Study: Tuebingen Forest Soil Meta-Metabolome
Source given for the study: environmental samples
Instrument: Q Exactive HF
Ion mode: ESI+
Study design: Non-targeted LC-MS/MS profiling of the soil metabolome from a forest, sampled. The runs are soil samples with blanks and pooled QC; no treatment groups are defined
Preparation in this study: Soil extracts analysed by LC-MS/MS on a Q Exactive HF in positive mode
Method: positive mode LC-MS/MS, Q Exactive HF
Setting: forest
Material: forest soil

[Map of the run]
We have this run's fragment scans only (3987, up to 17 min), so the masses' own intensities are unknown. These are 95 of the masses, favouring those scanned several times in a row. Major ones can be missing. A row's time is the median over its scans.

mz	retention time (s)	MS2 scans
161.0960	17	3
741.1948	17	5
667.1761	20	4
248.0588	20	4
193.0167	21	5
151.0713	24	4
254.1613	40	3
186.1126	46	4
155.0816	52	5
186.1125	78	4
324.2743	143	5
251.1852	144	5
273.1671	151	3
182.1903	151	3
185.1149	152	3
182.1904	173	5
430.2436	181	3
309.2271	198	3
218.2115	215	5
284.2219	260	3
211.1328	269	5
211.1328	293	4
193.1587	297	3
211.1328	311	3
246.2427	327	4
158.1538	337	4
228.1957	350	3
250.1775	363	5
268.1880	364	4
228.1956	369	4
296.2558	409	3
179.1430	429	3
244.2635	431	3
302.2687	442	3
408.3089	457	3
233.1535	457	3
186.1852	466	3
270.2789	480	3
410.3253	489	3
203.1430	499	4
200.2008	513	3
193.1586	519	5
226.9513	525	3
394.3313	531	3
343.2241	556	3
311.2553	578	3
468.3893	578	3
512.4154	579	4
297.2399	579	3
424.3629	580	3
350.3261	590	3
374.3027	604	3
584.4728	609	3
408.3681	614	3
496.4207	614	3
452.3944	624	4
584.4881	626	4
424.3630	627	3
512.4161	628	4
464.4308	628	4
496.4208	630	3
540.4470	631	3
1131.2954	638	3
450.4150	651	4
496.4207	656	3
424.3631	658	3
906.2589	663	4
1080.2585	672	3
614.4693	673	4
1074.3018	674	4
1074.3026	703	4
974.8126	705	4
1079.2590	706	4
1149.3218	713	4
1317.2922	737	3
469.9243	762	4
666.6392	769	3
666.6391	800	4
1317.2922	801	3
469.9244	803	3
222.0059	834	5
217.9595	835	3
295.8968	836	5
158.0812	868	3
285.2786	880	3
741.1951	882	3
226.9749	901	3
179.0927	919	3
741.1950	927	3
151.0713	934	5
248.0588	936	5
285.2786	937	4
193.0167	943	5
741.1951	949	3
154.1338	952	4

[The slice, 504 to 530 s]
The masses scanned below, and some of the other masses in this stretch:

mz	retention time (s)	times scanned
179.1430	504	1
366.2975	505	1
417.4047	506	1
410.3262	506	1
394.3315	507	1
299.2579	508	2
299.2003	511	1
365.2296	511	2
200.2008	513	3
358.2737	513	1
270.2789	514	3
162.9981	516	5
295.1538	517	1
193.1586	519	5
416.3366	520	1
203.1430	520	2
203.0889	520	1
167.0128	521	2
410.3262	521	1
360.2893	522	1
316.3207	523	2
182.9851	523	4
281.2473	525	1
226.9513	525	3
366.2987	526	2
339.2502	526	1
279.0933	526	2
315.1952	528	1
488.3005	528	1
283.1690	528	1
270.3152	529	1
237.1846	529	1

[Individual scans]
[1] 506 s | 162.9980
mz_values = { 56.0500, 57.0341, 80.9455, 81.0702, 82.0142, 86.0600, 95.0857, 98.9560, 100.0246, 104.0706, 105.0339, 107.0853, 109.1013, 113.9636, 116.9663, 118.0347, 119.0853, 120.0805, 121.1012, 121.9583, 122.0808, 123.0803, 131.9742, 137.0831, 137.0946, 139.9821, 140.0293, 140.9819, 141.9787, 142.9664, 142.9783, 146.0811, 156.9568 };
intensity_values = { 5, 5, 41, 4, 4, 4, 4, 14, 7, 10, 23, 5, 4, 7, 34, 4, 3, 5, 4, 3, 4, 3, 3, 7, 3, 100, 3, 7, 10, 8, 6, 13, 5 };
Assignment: Likely inorganic or metal-containing ion.

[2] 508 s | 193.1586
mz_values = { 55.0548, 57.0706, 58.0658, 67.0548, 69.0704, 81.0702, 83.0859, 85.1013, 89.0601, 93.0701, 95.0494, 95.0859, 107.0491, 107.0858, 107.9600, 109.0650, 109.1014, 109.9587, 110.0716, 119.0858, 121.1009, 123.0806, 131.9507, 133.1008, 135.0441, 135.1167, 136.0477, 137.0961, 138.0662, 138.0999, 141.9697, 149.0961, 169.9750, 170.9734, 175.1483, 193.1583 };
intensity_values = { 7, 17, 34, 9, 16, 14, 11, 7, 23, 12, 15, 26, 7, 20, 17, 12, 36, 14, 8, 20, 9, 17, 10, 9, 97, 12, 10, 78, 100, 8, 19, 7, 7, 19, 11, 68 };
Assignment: Likely formula C13H20O ([M+H]+, ion C13H21O+).

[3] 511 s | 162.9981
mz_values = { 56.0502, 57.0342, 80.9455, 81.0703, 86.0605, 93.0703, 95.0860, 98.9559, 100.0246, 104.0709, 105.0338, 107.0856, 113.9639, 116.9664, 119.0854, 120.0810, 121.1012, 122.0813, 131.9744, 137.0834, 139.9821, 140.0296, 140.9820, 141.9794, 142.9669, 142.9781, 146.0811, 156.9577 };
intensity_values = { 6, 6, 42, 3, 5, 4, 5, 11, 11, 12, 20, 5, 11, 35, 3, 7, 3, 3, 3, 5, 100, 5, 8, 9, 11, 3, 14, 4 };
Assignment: Likely inorganic or metal-containing ion.

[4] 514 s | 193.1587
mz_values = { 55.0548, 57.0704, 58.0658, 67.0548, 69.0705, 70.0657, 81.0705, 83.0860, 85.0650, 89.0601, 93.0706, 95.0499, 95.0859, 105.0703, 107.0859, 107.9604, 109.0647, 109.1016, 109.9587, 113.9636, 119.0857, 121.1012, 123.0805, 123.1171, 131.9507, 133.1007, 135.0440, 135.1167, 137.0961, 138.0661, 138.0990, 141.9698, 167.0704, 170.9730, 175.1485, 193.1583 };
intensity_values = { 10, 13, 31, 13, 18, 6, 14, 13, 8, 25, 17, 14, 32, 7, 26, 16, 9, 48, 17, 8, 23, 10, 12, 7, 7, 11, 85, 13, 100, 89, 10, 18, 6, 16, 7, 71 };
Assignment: Likely formula C13H20O ([M+H]+, ion C13H21O+).

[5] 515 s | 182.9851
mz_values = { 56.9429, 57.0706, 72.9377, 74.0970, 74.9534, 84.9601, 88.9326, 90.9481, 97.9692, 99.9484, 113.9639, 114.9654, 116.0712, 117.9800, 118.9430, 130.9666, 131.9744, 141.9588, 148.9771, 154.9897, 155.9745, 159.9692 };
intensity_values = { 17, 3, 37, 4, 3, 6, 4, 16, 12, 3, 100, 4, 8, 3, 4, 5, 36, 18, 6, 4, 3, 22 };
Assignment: Likely inorganic or metal-containing ion.

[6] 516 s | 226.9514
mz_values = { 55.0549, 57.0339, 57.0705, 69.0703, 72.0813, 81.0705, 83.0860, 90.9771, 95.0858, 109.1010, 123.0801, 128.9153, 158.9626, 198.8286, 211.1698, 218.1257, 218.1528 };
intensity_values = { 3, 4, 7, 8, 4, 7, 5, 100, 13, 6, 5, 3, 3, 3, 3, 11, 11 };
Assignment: Likely salt cluster ion.

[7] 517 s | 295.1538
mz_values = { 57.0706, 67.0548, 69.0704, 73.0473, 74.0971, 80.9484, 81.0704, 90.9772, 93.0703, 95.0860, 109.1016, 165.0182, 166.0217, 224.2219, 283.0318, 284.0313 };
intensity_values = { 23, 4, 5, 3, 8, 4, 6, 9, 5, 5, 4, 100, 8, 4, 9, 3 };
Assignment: Likely formula C16H22O5 ([M+H]+, ion C16H23O5+). Likely class: Benzene and substituted derivatives.

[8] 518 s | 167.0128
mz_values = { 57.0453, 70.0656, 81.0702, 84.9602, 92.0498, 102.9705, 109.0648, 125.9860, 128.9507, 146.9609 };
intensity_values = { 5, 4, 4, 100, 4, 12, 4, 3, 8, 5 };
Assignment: Likely inorganic or metal-containing ion. This scan alone may not settle the call.

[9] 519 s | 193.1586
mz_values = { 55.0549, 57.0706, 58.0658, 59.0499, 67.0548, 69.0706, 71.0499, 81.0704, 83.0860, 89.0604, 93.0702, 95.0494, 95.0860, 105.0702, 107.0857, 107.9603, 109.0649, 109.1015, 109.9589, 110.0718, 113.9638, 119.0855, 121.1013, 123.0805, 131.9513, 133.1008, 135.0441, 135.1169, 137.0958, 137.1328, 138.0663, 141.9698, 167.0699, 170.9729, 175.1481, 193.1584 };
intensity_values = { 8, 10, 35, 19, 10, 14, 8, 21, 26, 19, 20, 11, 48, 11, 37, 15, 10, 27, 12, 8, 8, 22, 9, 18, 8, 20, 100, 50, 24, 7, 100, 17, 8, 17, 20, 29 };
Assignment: Ion formula C13H21O+; adduct and structure open.
Candidates for C13H20O [M+H]+, with the chance of each: beta-ionone, CC(=O)C=CC1=C(C)CCCC1(C)C (0.28); pseudoionone, CC(=O)C=CC=C(C)CCC=C(C)C (0.15); gamma-ionone, C=C1CCCC(C)(C)C1C=CC(C)=O (0.08); something else (0.49)

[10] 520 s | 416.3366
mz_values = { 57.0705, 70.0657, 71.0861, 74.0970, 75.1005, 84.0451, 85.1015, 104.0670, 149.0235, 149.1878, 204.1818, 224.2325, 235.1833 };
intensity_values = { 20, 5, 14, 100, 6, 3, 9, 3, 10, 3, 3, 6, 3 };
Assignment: Best ion formula, uncertain: C23H46NO5+.

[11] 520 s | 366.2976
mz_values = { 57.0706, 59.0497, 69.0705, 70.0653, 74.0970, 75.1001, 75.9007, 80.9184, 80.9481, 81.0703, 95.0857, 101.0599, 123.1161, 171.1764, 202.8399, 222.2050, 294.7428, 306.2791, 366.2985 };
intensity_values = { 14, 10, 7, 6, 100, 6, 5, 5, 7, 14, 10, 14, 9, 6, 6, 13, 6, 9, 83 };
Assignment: Ion formula C20H41NNaO3+; adduct and structure open. Another ion of the same compound would help confirm this.

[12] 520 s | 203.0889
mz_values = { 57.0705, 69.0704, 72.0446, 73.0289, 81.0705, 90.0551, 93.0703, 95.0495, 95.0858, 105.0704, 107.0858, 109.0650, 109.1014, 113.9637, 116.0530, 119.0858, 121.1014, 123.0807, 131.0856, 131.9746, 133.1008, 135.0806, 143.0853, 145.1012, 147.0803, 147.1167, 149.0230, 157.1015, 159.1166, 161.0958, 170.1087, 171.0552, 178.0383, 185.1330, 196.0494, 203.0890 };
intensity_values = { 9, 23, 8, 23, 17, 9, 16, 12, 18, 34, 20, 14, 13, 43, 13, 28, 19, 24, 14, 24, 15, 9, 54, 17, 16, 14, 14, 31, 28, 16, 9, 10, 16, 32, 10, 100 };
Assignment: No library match. No confident formula. By mass alone: 157.1015 C12H13+, 145.1012 C11H13+, 119.0858 C9H11+, 105.0704 C8H9+, 93.0703 C7H9+.

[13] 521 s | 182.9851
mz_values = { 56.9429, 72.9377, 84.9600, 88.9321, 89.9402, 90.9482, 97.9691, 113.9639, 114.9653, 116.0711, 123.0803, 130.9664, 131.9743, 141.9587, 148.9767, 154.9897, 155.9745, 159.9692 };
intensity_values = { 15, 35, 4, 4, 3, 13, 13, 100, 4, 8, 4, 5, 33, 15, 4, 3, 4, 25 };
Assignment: Likely inorganic or metal-containing ion.

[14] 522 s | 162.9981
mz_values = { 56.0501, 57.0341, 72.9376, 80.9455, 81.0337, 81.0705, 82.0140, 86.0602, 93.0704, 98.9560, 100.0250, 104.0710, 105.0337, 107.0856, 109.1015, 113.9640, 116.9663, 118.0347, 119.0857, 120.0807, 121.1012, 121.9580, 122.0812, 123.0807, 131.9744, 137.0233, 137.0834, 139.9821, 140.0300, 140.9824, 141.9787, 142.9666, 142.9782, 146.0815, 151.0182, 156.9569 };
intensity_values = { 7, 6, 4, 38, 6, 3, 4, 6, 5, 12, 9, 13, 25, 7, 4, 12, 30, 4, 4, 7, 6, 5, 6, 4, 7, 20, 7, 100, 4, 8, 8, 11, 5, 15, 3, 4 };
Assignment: Likely inorganic or metal-containing ion. This scan alone may not settle the call.

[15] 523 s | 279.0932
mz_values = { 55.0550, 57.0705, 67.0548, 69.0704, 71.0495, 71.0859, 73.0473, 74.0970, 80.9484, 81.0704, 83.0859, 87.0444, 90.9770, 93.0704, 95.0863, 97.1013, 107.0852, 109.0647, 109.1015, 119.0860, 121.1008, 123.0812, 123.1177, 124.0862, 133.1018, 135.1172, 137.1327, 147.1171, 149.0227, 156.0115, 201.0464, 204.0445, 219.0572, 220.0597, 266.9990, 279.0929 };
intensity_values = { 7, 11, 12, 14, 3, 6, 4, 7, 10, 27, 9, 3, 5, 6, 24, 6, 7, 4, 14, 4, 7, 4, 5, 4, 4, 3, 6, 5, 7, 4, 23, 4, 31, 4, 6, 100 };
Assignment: Best ion formula, uncertain: C18H16OP+. This spectrum alone may not be enough to confirm it.

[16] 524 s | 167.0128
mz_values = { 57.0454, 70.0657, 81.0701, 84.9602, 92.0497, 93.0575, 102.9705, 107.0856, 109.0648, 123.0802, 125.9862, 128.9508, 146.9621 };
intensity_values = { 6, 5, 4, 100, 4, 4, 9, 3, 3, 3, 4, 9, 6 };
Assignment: Likely inorganic or metal-containing ion. This scan alone may not settle the call.

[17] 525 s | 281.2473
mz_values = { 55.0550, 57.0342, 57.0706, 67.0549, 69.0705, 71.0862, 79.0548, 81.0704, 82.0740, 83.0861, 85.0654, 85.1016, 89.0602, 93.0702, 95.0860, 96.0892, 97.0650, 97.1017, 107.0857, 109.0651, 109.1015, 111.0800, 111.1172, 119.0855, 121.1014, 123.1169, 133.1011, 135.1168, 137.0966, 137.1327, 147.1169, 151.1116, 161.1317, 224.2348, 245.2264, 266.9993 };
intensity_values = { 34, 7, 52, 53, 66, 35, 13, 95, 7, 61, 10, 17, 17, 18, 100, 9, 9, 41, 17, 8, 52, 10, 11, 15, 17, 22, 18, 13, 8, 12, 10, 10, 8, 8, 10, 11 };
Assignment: Ion formula C18H33O2+; adduct and structure open. Likely class: Fatty Acyls.

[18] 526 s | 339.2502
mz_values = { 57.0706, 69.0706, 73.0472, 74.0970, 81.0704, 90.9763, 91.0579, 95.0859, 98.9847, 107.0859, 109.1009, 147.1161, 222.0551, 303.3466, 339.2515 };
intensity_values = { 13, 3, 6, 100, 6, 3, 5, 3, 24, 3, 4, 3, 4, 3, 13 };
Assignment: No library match. No confident formula. By mass alone: 81.0704 C6H9+, 74.0970 C4H12N+.

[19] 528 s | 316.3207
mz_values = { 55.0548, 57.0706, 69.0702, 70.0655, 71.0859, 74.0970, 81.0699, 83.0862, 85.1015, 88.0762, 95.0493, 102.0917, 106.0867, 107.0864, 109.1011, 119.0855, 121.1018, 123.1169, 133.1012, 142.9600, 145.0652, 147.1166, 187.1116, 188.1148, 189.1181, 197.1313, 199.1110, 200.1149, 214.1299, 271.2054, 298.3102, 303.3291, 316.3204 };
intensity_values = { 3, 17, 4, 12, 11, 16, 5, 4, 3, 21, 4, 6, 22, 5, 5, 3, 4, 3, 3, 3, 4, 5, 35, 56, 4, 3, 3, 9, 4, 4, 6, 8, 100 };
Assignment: Ion formula C19H42NO2+; adduct and structure open.

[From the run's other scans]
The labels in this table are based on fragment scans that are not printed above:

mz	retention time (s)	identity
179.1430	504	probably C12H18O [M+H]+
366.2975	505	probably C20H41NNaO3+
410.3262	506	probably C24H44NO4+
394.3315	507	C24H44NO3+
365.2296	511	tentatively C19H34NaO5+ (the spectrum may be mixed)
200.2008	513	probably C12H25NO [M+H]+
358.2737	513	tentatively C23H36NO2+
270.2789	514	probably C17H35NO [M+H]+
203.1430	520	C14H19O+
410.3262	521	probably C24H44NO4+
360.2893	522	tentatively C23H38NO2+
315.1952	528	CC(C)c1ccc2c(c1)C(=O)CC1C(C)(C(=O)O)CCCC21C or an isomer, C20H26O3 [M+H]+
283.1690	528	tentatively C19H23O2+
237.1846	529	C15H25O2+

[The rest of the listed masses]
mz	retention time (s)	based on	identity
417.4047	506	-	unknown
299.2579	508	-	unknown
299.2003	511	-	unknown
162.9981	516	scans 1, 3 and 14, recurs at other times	probably an inorganic or metal-containing ion (perhaps background, or a peak's tail)
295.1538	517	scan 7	probably C16H22O5 [M+H]+
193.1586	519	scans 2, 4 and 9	probably C13H20O [M+H]+
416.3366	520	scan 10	tentatively C23H46NO5+
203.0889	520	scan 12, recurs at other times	unknown (perhaps background, or a peak's tail)
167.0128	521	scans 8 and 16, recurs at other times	probably an inorganic or metal-containing ion (perhaps background, or a peak's tail)
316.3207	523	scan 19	probably C19H42NO2+
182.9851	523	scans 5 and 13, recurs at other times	probably an inorganic or metal-containing ion (perhaps background, or a peak's tail)
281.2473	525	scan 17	C18H33O2+
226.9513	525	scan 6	probably a salt cluster ion
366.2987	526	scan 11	probably C20H41NNaO3+
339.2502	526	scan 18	unknown
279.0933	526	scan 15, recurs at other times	tentatively C18H16OP+ (perhaps background, or a peak's tail)
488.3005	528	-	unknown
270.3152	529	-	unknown